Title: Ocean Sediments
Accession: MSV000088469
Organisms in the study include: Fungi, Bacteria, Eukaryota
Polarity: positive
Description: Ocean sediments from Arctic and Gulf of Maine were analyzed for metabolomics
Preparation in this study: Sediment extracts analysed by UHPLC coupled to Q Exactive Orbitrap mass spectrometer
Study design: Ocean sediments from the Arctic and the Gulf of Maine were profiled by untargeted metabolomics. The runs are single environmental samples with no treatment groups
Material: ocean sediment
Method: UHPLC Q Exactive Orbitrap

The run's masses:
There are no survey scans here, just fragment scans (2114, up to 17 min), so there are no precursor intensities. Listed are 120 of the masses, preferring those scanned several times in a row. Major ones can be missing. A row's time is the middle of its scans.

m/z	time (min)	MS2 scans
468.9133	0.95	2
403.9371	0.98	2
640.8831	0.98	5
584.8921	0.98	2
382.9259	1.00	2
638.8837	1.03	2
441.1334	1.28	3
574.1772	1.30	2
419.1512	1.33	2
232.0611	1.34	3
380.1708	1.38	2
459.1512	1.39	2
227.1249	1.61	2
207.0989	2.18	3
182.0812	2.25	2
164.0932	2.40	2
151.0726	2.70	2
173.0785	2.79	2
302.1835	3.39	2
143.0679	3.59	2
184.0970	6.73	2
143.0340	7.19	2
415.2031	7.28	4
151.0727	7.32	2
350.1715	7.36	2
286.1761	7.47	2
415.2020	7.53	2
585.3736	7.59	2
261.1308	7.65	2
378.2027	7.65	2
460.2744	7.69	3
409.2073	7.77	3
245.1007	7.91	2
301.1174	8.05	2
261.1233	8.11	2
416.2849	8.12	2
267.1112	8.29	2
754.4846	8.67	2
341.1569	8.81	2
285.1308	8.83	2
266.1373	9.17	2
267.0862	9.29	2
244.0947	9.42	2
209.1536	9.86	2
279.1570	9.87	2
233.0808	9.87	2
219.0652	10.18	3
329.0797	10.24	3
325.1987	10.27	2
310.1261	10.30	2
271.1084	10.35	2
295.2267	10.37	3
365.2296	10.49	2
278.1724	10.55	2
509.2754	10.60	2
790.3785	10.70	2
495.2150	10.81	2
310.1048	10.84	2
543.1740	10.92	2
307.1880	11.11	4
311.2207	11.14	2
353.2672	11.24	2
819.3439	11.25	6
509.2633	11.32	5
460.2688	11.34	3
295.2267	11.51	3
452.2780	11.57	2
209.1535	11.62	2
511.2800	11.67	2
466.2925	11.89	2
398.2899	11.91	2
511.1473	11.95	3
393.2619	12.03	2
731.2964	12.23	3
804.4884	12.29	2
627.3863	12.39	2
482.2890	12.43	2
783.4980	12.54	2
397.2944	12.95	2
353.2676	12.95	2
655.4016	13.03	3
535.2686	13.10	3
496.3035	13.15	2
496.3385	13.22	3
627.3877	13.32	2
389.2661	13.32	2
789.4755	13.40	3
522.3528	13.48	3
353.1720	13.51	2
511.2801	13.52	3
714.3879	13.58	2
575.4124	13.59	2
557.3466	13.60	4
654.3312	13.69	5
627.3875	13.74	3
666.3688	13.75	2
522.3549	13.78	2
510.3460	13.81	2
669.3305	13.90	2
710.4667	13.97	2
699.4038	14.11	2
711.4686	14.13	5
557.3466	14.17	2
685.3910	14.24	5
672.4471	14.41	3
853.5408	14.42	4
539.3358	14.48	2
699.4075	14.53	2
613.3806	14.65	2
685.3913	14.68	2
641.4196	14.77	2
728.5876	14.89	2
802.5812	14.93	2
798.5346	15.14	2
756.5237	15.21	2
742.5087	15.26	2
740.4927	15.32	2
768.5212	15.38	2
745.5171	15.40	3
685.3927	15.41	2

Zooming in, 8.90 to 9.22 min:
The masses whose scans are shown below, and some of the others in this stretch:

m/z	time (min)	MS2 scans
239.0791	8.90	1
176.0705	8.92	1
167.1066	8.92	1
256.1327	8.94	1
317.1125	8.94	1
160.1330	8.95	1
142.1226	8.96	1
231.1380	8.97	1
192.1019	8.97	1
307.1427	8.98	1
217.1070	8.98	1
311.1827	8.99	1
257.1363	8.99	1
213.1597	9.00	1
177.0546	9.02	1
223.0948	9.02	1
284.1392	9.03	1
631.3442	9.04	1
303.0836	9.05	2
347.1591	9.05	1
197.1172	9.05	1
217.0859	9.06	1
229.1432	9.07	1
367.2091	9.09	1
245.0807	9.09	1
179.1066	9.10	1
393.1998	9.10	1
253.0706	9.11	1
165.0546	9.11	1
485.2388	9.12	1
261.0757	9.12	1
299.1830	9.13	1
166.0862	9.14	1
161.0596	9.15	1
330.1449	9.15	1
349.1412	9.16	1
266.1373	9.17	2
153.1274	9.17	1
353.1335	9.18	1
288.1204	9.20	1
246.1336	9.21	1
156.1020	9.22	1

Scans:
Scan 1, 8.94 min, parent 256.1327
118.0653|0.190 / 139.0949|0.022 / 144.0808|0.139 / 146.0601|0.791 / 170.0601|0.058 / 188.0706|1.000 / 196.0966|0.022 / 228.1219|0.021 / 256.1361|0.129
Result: Ion formula C16H18NO2+; adduct and structure open. Estimated probability 0.99.
Fragment ions:
  m/z 118.0653 C8H8N+
  m/z 144.0808 C10H10N+
  m/z 146.0601 C9H8NO+
  m/z 170.0601 C11H8NO+ loss of C5H10O
  m/z 188.0706 C11H10NO2+ loss of C5H8
  m/z 256.1361 C16H18NO2+ precursor

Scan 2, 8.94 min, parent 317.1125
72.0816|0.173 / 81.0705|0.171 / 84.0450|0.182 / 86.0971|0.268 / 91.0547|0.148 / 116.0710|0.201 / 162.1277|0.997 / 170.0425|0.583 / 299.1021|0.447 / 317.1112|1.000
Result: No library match. No formula scored well. Losses from the precursor: H2O to 299.1021. Fragments with one fitting formula: 162.1277 C11H16N+, 116.0710 C5H10NO2+, 91.0547 C7H7+, 86.0971 C5H12N+, 84.0450 C4H6NO+, 81.0705 C6H9+. Often a marker: 86.0971 (leucine or isoleucine immonium), 84.0450 (glutamate or glutamine fragment); isomers are possible.

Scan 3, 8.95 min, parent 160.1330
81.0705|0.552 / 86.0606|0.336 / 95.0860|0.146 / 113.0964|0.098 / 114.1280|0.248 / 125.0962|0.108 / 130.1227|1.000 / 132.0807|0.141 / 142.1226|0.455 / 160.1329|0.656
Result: Ion formula C8H18NO2+; adduct and structure open. Estimated probability 1.00.
Fragment ions:
  m/z 81.0705 C6H9+
  m/z 86.0606 C4H8NO+ loss of C4H10O
  m/z 95.0860 C7H11+
  m/z 113.0964 C7H13O+ loss of CH5NO
  m/z 114.1280 C7H16N+ loss of CH2O2
  m/z 125.0962 C8H13O+ loss of H2O + NH3
  m/z 130.1227 C7H16NO+ loss of CH2O
  m/z 142.1226 C8H16NO+ loss of H2O
  m/z 160.1329 C8H18NO2+ precursor

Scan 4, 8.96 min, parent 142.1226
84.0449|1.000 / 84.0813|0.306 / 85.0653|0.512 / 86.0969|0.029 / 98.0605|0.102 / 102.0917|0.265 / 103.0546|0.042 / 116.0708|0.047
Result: Ion formula C8H16NO+; adduct and structure open. Estimated probability 0.99.
Fragment ions:
  m/z 84.0449 C4H6NO+ loss of C4H10
  m/z 84.0813 C5H10N+ loss of C3H6O
  m/z 85.0653 C5H9O+ loss of C3H7N
  m/z 98.0605 C5H8NO+ loss of C3H8
  m/z 102.0917 C5H12NO+ loss of C3H4

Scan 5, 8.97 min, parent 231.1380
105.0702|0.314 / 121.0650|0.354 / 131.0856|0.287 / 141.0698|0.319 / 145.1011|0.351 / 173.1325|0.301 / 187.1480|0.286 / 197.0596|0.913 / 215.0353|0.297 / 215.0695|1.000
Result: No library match. No formula scored well. Losses from the precursor: CO2 to 187.1480. Fragments with one fitting formula: 173.1325 C13H17+, 145.1011 C11H13+, 141.0698 C11H9+, 131.0856 C10H11+, 121.0650 C8H9O+, 105.0702 C8H9+.

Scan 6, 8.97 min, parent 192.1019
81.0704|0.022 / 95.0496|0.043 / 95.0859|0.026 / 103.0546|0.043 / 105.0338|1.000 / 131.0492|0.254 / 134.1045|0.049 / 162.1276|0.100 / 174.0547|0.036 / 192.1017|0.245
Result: Ion formula C11H14NO2+; adduct and structure open. Estimated probability 1.00.
Fragment ions:
  m/z 95.0496 C6H7O+ loss of C5H7NO
  m/z 103.0546 C8H7+ loss of C3H7NO2
  m/z 105.0338 C7H5O+ loss of C4H9NO
  m/z 131.0492 C9H7O+ loss of C2H7NO
  m/z 192.1017 C11H14NO2+ precursor

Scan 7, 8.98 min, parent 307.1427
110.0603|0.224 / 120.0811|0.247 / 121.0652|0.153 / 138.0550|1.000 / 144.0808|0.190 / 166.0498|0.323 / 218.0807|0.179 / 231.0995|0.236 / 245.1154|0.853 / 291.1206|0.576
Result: Probably not a sample metabolite as such: calcium adduct ion, CaC13H26NO3Na+. Estimated probability 0.52.

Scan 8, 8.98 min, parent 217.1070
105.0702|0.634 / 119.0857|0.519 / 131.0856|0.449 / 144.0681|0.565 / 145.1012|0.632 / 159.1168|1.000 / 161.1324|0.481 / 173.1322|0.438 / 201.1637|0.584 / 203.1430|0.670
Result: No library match. No formula scored well.

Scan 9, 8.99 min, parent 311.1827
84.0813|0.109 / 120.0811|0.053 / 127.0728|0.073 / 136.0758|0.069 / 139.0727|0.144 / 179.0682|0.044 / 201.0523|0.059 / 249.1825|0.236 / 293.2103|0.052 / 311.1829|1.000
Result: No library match. No formula scored well. Fragments with one fitting formula: 136.0758 C8H10NO+, 120.0811 C8H10N+, 84.0813 C5H10N+. Often a marker: 136.0758 (tyrosine immonium), 120.0811 (phenylalanine immonium), 84.0813 (lysine or pipecolate immonium); isomers are possible.

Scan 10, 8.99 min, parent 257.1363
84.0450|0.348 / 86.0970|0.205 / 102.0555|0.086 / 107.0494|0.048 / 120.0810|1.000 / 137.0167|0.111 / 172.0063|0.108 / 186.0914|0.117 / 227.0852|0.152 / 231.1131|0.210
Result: Best ion formula, uncertain: C16H18NO2+. The selected precursor is its M+1 isotope peak. Estimated probability 0.85.

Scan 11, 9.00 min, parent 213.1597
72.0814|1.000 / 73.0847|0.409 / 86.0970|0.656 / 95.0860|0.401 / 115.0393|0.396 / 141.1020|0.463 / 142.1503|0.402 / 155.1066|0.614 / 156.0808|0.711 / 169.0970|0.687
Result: Best ion formula, uncertain: C11H21N2O2+. Estimated probability 0.79.
Fragment ions:
  m/z 72.0814 C4H10N+
  m/z 86.0970 C5H12N+
  m/z 95.0860 C7H11+
  m/z 141.1020 C7H13N2O+ loss of C4H8O
  m/z 155.1066 C9H15O2+ loss of C2H6N2
  m/z 169.0970 C8H13N2O2+ loss of C3H8

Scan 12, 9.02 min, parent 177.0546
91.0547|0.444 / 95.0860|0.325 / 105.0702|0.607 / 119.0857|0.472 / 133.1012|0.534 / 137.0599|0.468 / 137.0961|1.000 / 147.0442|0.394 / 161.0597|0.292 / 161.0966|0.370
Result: Ion formula C10H9O3+; adduct and structure open. Much of the strong signal is not assigned to this ion.

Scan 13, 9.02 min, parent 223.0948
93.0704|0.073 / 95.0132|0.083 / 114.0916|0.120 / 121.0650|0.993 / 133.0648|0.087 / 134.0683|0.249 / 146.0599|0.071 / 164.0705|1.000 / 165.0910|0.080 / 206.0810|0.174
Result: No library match. No formula scored well. Fragments with one fitting formula: 121.0650 C8H9O+, 114.0916 C6H12NO+, 93.0704 C7H9+.

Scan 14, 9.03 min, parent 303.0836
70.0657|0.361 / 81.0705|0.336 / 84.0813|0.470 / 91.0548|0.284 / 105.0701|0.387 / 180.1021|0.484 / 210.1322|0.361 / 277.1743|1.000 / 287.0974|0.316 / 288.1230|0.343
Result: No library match. No formula scored well. Fragments with one fitting formula: 105.0701 C8H9+, 91.0548 C7H7+, 84.0813 C5H10N+, 81.0705 C6H9+, 70.0657 C4H8N+. Often a marker: 91.0548 (benzyl or tropylium), 84.0813 (lysine or pipecolate immonium), 70.0657 (proline immonium); isomers are possible.

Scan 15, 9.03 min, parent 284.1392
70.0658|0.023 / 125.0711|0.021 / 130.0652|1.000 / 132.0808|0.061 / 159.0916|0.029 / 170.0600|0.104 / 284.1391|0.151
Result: Putatively cyclo(L-Trp-L-Pro) (C16H17N3O2, [M+H]+): O=C1NC(Cc2c[nH]c3ccccc23)C(=O)N2CCCC12.
Fragment ions:
  m/z 70.0658 C4H8N+ pyrrolinium (proline/pyrrolidine immonium)
  m/z 125.0711 C6H9N2O+
  m/z 130.0652 C9H8N+ indolylmethyl (quinolinium)
  m/z 132.0808 C9H10N+ from *Cc1c[nH]c2ccccc12
  m/z 159.0916 C10H11N2+ tryptophan immonium
  m/z 170.0600 C11H8NO+
  m/z 284.1391 C16H18N3O2+ precursor

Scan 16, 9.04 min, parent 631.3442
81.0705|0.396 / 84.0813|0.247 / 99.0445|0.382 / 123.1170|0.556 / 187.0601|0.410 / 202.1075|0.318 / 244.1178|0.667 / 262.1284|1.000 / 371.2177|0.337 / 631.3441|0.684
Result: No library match. Ranked ion formulas (unconfirmed): C30H51N2O12+, score 0.26. Fragments with one fitting formula: 123.1170 C9H15+, 99.0445 C5H7O2+, 84.0813 C5H10N+, 81.0705 C6H9+. Often a marker: 84.0813 (lysine or pipecolate immonium); isomers are possible.

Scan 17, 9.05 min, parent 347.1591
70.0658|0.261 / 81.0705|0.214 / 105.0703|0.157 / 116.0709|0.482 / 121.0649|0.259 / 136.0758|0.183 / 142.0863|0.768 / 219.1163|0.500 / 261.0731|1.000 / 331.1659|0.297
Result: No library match. No formula scored well. Fragments with one fitting formula: 142.0863 C7H12NO2+, 136.0758 C8H10NO+, 121.0649 C8H9O+, 116.0709 C5H10NO2+, 105.0703 C8H9+, 81.0705 C6H9+, 70.0658 C4H8N+. Often a marker: 136.0758 (tyrosine immonium), 70.0658 (proline immonium); isomers are possible.

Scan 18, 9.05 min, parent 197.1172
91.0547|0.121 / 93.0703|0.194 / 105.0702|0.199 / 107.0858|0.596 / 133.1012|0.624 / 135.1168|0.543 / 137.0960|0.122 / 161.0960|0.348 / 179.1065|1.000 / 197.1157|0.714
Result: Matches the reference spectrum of Loliolide. Formula C11H16O3, ion [M+H]+, structure CC1(C)CC(O)CC2(C)OC(=O)C=C12. (Organoheterocyclic compounds / Benzofurans).
Fragment ions:
  m/z 91.0547 C7H7+
  m/z 93.0703 C7H9+
  m/z 105.0702 C8H9+ loss of C3H8O3
  m/z 107.0858 C8H11+ loss of C3H6O3
  m/z 133.1012 C10H13+ loss of CH2O2 + H2O
  m/z 135.1168 C10H15+ loss of CH2O3
  m/z 137.0960 C9H13O+ loss of C2H4O2
  m/z 161.0960 C11H13O+ loss of 2 H2O
  m/z 179.1065 C11H15O2+ loss of H2O
  m/z 197.1157 C11H17O3+ precursor

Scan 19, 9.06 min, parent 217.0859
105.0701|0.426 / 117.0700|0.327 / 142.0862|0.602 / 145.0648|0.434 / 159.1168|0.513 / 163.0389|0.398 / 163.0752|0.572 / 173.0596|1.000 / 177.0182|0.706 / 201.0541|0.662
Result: Best ion formula, uncertain: C13H13O3+. Estimated probability 0.78.
Fragment ions:
  m/z 105.0701 C8H9+
  m/z 117.0700 C9H9+
  m/z 145.0648 C10H9O+ loss of C3H4O2
  m/z 163.0389 C9H7O3+ loss of C4H6
  m/z 163.0752 C10H11O2+ loss of C3H2O
  m/z 173.0596 C11H9O2+ loss of C2H4O
  m/z 201.0541 C12H9O3+ loss of CH4

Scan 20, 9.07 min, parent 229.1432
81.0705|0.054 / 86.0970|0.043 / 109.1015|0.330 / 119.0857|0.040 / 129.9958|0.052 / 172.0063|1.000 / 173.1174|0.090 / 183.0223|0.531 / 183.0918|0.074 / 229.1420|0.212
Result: Ion formula C12H21O4+; adduct and structure open. This scan alone may not settle the call. Much of the strong signal is not assigned to this ion.

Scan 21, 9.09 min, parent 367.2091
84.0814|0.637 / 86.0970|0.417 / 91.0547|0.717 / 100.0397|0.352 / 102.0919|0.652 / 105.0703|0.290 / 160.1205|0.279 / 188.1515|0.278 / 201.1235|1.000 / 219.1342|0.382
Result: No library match. No formula scored well. Fragments with one fitting formula: 105.0703 C8H9+, 102.0919 C5H12NO+, 100.0397 C4H6NO2+, 91.0547 C7H7+, 86.0970 C5H12N+, 84.0814 C5H10N+. Often a marker: 91.0547 (benzyl or tropylium), 86.0970 (leucine or isoleucine immonium), 84.0814 (lysine or pipecolate immonium); isomers are possible.

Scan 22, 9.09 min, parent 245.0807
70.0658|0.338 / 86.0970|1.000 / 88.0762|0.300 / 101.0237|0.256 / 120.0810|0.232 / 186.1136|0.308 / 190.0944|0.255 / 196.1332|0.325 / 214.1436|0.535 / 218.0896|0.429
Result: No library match. No formula scored well. Fragments with one fitting formula: 101.0237 C4H5O3+, 88.0762 C4H10NO+, 86.0970 C5H12N+, 70.0658 C4H8N+. Often a marker: 86.0970 (leucine or isoleucine immonium), 70.0658 (proline immonium); isomers are possible.

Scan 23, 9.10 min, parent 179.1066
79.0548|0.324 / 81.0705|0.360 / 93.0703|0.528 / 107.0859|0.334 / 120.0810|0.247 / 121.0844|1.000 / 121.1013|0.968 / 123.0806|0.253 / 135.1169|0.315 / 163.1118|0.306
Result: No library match. No formula scored well. Losses from the precursor: CO2 to 135.1169. Fragments with one fitting formula: 163.1118 C11H15O+, 135.1169 C10H15+, 123.0806 C8H11O+, 121.1013 C9H13+, 120.0810 C8H10N+, 107.0859 C8H11+, 93.0703 C7H9+, 81.0705 C6H9+, 79.0548 C6H7+. Often a marker: 120.0810 (phenylalanine immonium); isomers are possible.

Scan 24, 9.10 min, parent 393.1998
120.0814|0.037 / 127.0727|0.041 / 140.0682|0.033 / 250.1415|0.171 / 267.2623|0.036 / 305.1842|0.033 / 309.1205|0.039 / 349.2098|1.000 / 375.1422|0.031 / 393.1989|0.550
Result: C18H30N2NaO6+; most likely C18H30N2O6 as [M+Na]+. No structure assigned. Estimated probability 0.75. Class: Carboxylic acids and derivatives.
Fragment ions:
  m/z 127.0727 C5H12NaO2+
  m/z 250.1415 C12H21NNaO3+
  m/z 349.2098 C17H30N2NaO4+ loss of CO2
  m/z 393.1989 C18H30N2NaO6+ precursor

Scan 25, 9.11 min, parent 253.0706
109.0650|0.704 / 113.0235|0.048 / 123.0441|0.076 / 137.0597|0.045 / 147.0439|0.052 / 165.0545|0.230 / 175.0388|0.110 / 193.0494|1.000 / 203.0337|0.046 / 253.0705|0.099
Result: C12H13O6+; most likely C12H12O6 as [M+H]+. No structure assigned. Estimated probability 0.86.
Fragment ions:
  m/z 109.0650 C7H9O+
  m/z 113.0235 C5H5O3+
  m/z 123.0441 C7H7O2+
  m/z 137.0597 C8H9O2+
  m/z 147.0439 C9H7O2+
  m/z 165.0545 C9H9O3+ loss of C3H4O3
  m/z 175.0388 C10H7O3+ loss of C2H6O3
  m/z 193.0494 C10H9O4+ loss of C2H4O2
  m/z 203.0337 C11H7O4+
  m/z 253.0705 C12H13O6+ precursor

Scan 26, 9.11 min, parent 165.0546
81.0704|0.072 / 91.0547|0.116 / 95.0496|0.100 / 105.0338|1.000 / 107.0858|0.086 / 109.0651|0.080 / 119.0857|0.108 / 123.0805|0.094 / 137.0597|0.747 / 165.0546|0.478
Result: Ion formula C9H9O3+; adduct and structure open. Estimated probability 1.00.
Fragment ions:
  m/z 81.0704 C6H9+ loss of C3O3
  m/z 91.0547 C7H7+ loss of C2H2O3
  m/z 95.0496 C6H7O+ loss of C3H2O2
  m/z 105.0338 C7H5O+ loss of C2H4O2
  m/z 109.0651 C7H9O+ loss of C2O2
  m/z 137.0597 C8H9O2+ loss of CO
  m/z 165.0546 C9H9O3+ precursor

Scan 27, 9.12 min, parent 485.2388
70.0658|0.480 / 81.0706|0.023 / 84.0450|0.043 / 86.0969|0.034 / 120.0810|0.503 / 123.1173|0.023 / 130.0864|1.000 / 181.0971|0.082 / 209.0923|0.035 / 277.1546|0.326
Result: C25H33N4O6+; most likely C25H32N4O6 as [M+H]+. No structure assigned. Estimated probability 0.91.
Fragment ions:
  m/z 70.0658 C4H8N+
  m/z 84.0450 C4H6NO+
  m/z 120.0810 C8H10N+
  m/z 130.0864 C6H12NO2+
  m/z 181.0971 C9H13N2O2+
  m/z 277.1546 C15H21N2O3+
Structure candidates for C25H32N4O6 [M+H]+, most likely first:
  COC(=O)C1CCCN1C(=O)C(Cc1ccccc1)NC(=O)C1CCCN1C(=O)C1CCC(=O)N1 (in silico), p=18%
  other, p=82%

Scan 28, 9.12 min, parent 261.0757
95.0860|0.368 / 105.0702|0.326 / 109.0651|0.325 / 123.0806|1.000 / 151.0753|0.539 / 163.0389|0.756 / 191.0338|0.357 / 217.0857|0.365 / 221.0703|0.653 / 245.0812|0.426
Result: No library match. No formula scored well. Losses from the precursor: CO2 to 217.0857. Fragments with one fitting formula: 123.0806 C8H11O+, 109.0651 C7H9O+, 105.0702 C8H9+, 95.0860 C7H11+.

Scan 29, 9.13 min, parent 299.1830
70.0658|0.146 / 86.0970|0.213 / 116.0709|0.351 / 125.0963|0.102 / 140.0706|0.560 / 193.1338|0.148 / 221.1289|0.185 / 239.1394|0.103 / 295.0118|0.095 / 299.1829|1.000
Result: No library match. No formula scored well. Fragments with one fitting formula: 86.0970 C5H12N+, 70.0658 C4H8N+. Often a marker: 86.0970 (leucine or isoleucine immonium), 70.0658 (proline immonium); isomers are possible.

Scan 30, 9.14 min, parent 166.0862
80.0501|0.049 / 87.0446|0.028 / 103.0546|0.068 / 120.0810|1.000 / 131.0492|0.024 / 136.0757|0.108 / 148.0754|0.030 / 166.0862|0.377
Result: [M+H]+ of Phenylalanine (C9H11NO2); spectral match. NC(Cc1ccccc1)C(=O)O. Compound class: Organic acids and derivatives / Carboxylic acids and derivatives.
Fragment ions:
  m/z 103.0546 C8H7+ loss of CH5NO2
  m/z 120.0810 C8H10N+ loss of CH2O2
  m/z 131.0492 C9H7O+ loss of H2O + NH3
  m/z 166.0862 C9H12NO2+ precursor

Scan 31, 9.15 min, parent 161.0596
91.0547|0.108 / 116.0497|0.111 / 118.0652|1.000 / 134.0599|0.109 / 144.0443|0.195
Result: Best ion formula, uncertain: C10H9O2+. Much of the strong signal is not assigned to this ion.

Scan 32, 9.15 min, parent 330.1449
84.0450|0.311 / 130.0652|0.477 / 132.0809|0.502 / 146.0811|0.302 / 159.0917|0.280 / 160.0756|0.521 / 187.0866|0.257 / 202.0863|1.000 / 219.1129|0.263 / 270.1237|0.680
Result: C17H20N3O4+; most likely C17H19N3O4 as [M+H]+. No structure assigned. Estimated probability 0.96. Class: Carboxylic acids and derivatives.
Fragment ions:
  m/z 84.0450 C4H6NO+
  m/z 130.0652 C9H8N+
  m/z 132.0809 C9H10N+
  m/z 146.0811 C6H12NO3+
  m/z 159.0917 C10H11N2+
  m/z 160.0756 C10H10NO+
  m/z 187.0866 C11H11N2O+
  m/z 202.0863 C12H12NO2+
  m/z 219.1129 C12H15N2O2+
  m/z 270.1237 C15H16N3O2+ loss of C2H4O2

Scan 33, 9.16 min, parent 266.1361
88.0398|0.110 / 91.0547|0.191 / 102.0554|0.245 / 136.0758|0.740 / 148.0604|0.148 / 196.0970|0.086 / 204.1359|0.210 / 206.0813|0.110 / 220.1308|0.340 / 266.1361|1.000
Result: C12H21NNaO4+; most likely C12H21NO4 as [M+Na]+. No structure assigned. Estimated probability 0.94. Class: Carboxylic acids and derivatives.
Fragment ions:
  m/z 88.0398 C3H6NO2+
  m/z 91.0547 C7H7+
  m/z 102.0554 C4H8NO2+
  m/z 136.0758 C8H10NO+
  m/z 148.0604 C5H10NO4+
  m/z 196.0970 C10H14NO3+
  m/z 204.1359 C11H19NNaO+ loss of CH2O3
  m/z 220.1308 C11H19NNaO2+ loss of CH2O2
  m/z 266.1361 C12H21NNaO4+ precursor

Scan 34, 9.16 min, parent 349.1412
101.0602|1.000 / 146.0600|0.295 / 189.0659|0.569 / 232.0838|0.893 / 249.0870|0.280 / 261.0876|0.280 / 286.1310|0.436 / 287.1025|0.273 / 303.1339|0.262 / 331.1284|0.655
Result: Likely metal adduct ion. Estimated probability 0.52.

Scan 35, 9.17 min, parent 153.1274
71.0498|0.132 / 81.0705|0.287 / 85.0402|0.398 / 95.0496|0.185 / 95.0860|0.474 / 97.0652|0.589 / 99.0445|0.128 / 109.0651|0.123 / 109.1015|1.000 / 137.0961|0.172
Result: Ion formula C10H17O+; adduct and structure open. Estimated probability 1.00.
Fragment ions:
  m/z 71.0498 C4H7O+ loss of C6H10
  m/z 81.0705 C6H9+ loss of C4H8O
  m/z 95.0496 C6H7O+ loss of C4H10
  m/z 95.0860 C7H11+ loss of C3H6O
  m/z 97.0652 C6H9O+ loss of C4H8
  m/z 109.0651 C7H9O+ loss of C3H8
  m/z 109.1015 C8H13+ loss of C2H4O
  m/z 137.0961 C9H13O+ loss of CH4

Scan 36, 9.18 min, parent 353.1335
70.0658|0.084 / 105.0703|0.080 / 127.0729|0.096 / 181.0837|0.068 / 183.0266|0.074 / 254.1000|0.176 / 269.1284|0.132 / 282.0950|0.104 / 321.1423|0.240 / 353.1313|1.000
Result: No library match. No formula scored well. Fragments with one fitting formula: 105.0703 C8H9+, 70.0658 C4H8N+. Often a marker: 70.0658 (proline immonium); isomers are possible.

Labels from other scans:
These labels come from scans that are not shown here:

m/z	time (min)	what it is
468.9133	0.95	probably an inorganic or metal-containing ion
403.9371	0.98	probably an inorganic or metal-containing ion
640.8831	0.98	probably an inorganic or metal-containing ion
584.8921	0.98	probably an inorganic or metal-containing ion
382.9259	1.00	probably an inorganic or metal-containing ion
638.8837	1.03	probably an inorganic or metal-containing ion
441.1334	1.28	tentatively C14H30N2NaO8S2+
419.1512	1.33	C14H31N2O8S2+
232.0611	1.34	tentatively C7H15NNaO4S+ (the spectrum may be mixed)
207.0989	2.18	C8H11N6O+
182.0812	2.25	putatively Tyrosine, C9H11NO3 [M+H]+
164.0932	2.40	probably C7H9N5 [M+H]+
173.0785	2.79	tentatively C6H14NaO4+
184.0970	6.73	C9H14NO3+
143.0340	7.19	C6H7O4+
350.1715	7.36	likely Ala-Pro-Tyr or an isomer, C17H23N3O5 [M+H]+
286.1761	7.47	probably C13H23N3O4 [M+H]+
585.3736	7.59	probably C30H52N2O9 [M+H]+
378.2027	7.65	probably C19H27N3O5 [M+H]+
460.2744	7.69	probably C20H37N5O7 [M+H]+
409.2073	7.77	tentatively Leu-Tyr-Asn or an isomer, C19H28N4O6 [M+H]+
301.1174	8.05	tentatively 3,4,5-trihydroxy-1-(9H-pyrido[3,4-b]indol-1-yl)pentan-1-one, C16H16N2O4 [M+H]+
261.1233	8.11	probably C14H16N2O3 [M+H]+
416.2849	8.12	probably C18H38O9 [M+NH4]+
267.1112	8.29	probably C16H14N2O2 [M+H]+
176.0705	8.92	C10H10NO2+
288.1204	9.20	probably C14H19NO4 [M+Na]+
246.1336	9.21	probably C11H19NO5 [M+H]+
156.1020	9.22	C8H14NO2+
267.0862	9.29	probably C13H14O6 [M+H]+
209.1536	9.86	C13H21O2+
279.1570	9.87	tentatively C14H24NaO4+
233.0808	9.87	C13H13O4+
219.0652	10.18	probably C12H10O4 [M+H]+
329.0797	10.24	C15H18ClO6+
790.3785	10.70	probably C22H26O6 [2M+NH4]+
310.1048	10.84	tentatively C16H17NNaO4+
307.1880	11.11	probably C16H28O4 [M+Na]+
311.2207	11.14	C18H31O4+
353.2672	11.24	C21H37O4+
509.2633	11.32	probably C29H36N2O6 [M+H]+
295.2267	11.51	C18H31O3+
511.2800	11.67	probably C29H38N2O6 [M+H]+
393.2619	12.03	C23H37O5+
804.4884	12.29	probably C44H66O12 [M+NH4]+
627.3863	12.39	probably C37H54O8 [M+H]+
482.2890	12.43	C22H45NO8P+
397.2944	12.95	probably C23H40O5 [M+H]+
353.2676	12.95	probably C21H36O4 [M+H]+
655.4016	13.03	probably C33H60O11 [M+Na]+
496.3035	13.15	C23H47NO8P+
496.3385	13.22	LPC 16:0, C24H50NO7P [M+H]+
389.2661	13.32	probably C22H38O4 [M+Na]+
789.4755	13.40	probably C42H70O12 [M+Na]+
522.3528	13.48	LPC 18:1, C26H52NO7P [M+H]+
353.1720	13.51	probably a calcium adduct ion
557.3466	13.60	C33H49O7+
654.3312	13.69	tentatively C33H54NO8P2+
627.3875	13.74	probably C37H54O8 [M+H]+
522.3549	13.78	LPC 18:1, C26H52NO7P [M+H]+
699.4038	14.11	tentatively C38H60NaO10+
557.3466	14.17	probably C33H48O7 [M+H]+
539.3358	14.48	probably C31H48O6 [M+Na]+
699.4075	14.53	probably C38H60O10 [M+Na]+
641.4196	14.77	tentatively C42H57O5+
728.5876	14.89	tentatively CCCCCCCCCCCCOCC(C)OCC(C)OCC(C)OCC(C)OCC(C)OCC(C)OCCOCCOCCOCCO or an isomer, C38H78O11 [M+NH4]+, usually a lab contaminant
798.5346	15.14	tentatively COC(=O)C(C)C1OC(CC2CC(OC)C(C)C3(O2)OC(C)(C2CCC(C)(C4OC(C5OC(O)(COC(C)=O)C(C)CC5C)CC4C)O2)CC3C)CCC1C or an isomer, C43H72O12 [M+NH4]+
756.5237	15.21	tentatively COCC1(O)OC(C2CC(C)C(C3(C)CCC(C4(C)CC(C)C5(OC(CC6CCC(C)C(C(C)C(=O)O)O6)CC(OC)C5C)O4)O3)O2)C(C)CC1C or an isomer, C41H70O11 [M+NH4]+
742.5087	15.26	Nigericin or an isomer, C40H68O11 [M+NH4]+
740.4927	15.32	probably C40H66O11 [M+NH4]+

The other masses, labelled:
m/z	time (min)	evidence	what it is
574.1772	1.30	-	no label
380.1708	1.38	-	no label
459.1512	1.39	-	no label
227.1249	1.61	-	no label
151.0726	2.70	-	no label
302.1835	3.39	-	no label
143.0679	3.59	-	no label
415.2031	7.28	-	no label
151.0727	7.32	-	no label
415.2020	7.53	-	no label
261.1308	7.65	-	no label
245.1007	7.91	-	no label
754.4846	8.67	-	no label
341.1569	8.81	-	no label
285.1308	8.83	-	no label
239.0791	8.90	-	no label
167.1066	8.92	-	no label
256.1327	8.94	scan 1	C16H18NO2+
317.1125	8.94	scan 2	no label
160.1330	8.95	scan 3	C8H18NO2+
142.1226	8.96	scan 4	C8H16NO+
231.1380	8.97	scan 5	no label
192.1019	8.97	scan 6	C11H14NO2+
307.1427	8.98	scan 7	probably a calcium adduct ion
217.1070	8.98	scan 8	no label
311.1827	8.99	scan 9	no label
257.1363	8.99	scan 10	perhaps an isotope peak of C16H18NO2+
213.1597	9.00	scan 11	tentatively C11H21N2O2+
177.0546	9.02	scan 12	probably C10H9O3+ (the spectrum may be mixed)
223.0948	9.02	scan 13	no label
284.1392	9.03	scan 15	putatively cyclo(L-Trp-L-Pro), C16H17N3O2 [M+H]+
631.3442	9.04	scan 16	no label
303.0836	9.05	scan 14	no label
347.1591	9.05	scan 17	no label
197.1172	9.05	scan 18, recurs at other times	putatively Loliolide, C11H16O3 [M+H]+ (perhaps background, or a peak's tail)
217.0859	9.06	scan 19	tentatively C13H13O3+
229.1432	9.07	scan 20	probably C12H21O4+ (the spectrum may be mixed)
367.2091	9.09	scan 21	no label
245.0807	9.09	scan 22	no label
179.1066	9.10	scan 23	no label
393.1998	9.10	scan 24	probably C18H30N2O6 [M+Na]+
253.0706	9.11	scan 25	probably C12H12O6 [M+H]+
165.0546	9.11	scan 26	C9H9O3+
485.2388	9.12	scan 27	probably C25H32N4O6 [M+H]+
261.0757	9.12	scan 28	no label
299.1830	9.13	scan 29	no label
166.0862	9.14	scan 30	putatively Phenylalanine, C9H11NO2 [M+H]+
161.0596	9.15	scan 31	tentatively C10H9O2+ (the spectrum may be mixed)
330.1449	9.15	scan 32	probably C17H19N3O4 [M+H]+
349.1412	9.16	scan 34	probably a metal adduct ion
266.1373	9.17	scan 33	probably C12H21NO4 [M+Na]+
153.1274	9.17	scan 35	C10H17O+
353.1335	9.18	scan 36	no label
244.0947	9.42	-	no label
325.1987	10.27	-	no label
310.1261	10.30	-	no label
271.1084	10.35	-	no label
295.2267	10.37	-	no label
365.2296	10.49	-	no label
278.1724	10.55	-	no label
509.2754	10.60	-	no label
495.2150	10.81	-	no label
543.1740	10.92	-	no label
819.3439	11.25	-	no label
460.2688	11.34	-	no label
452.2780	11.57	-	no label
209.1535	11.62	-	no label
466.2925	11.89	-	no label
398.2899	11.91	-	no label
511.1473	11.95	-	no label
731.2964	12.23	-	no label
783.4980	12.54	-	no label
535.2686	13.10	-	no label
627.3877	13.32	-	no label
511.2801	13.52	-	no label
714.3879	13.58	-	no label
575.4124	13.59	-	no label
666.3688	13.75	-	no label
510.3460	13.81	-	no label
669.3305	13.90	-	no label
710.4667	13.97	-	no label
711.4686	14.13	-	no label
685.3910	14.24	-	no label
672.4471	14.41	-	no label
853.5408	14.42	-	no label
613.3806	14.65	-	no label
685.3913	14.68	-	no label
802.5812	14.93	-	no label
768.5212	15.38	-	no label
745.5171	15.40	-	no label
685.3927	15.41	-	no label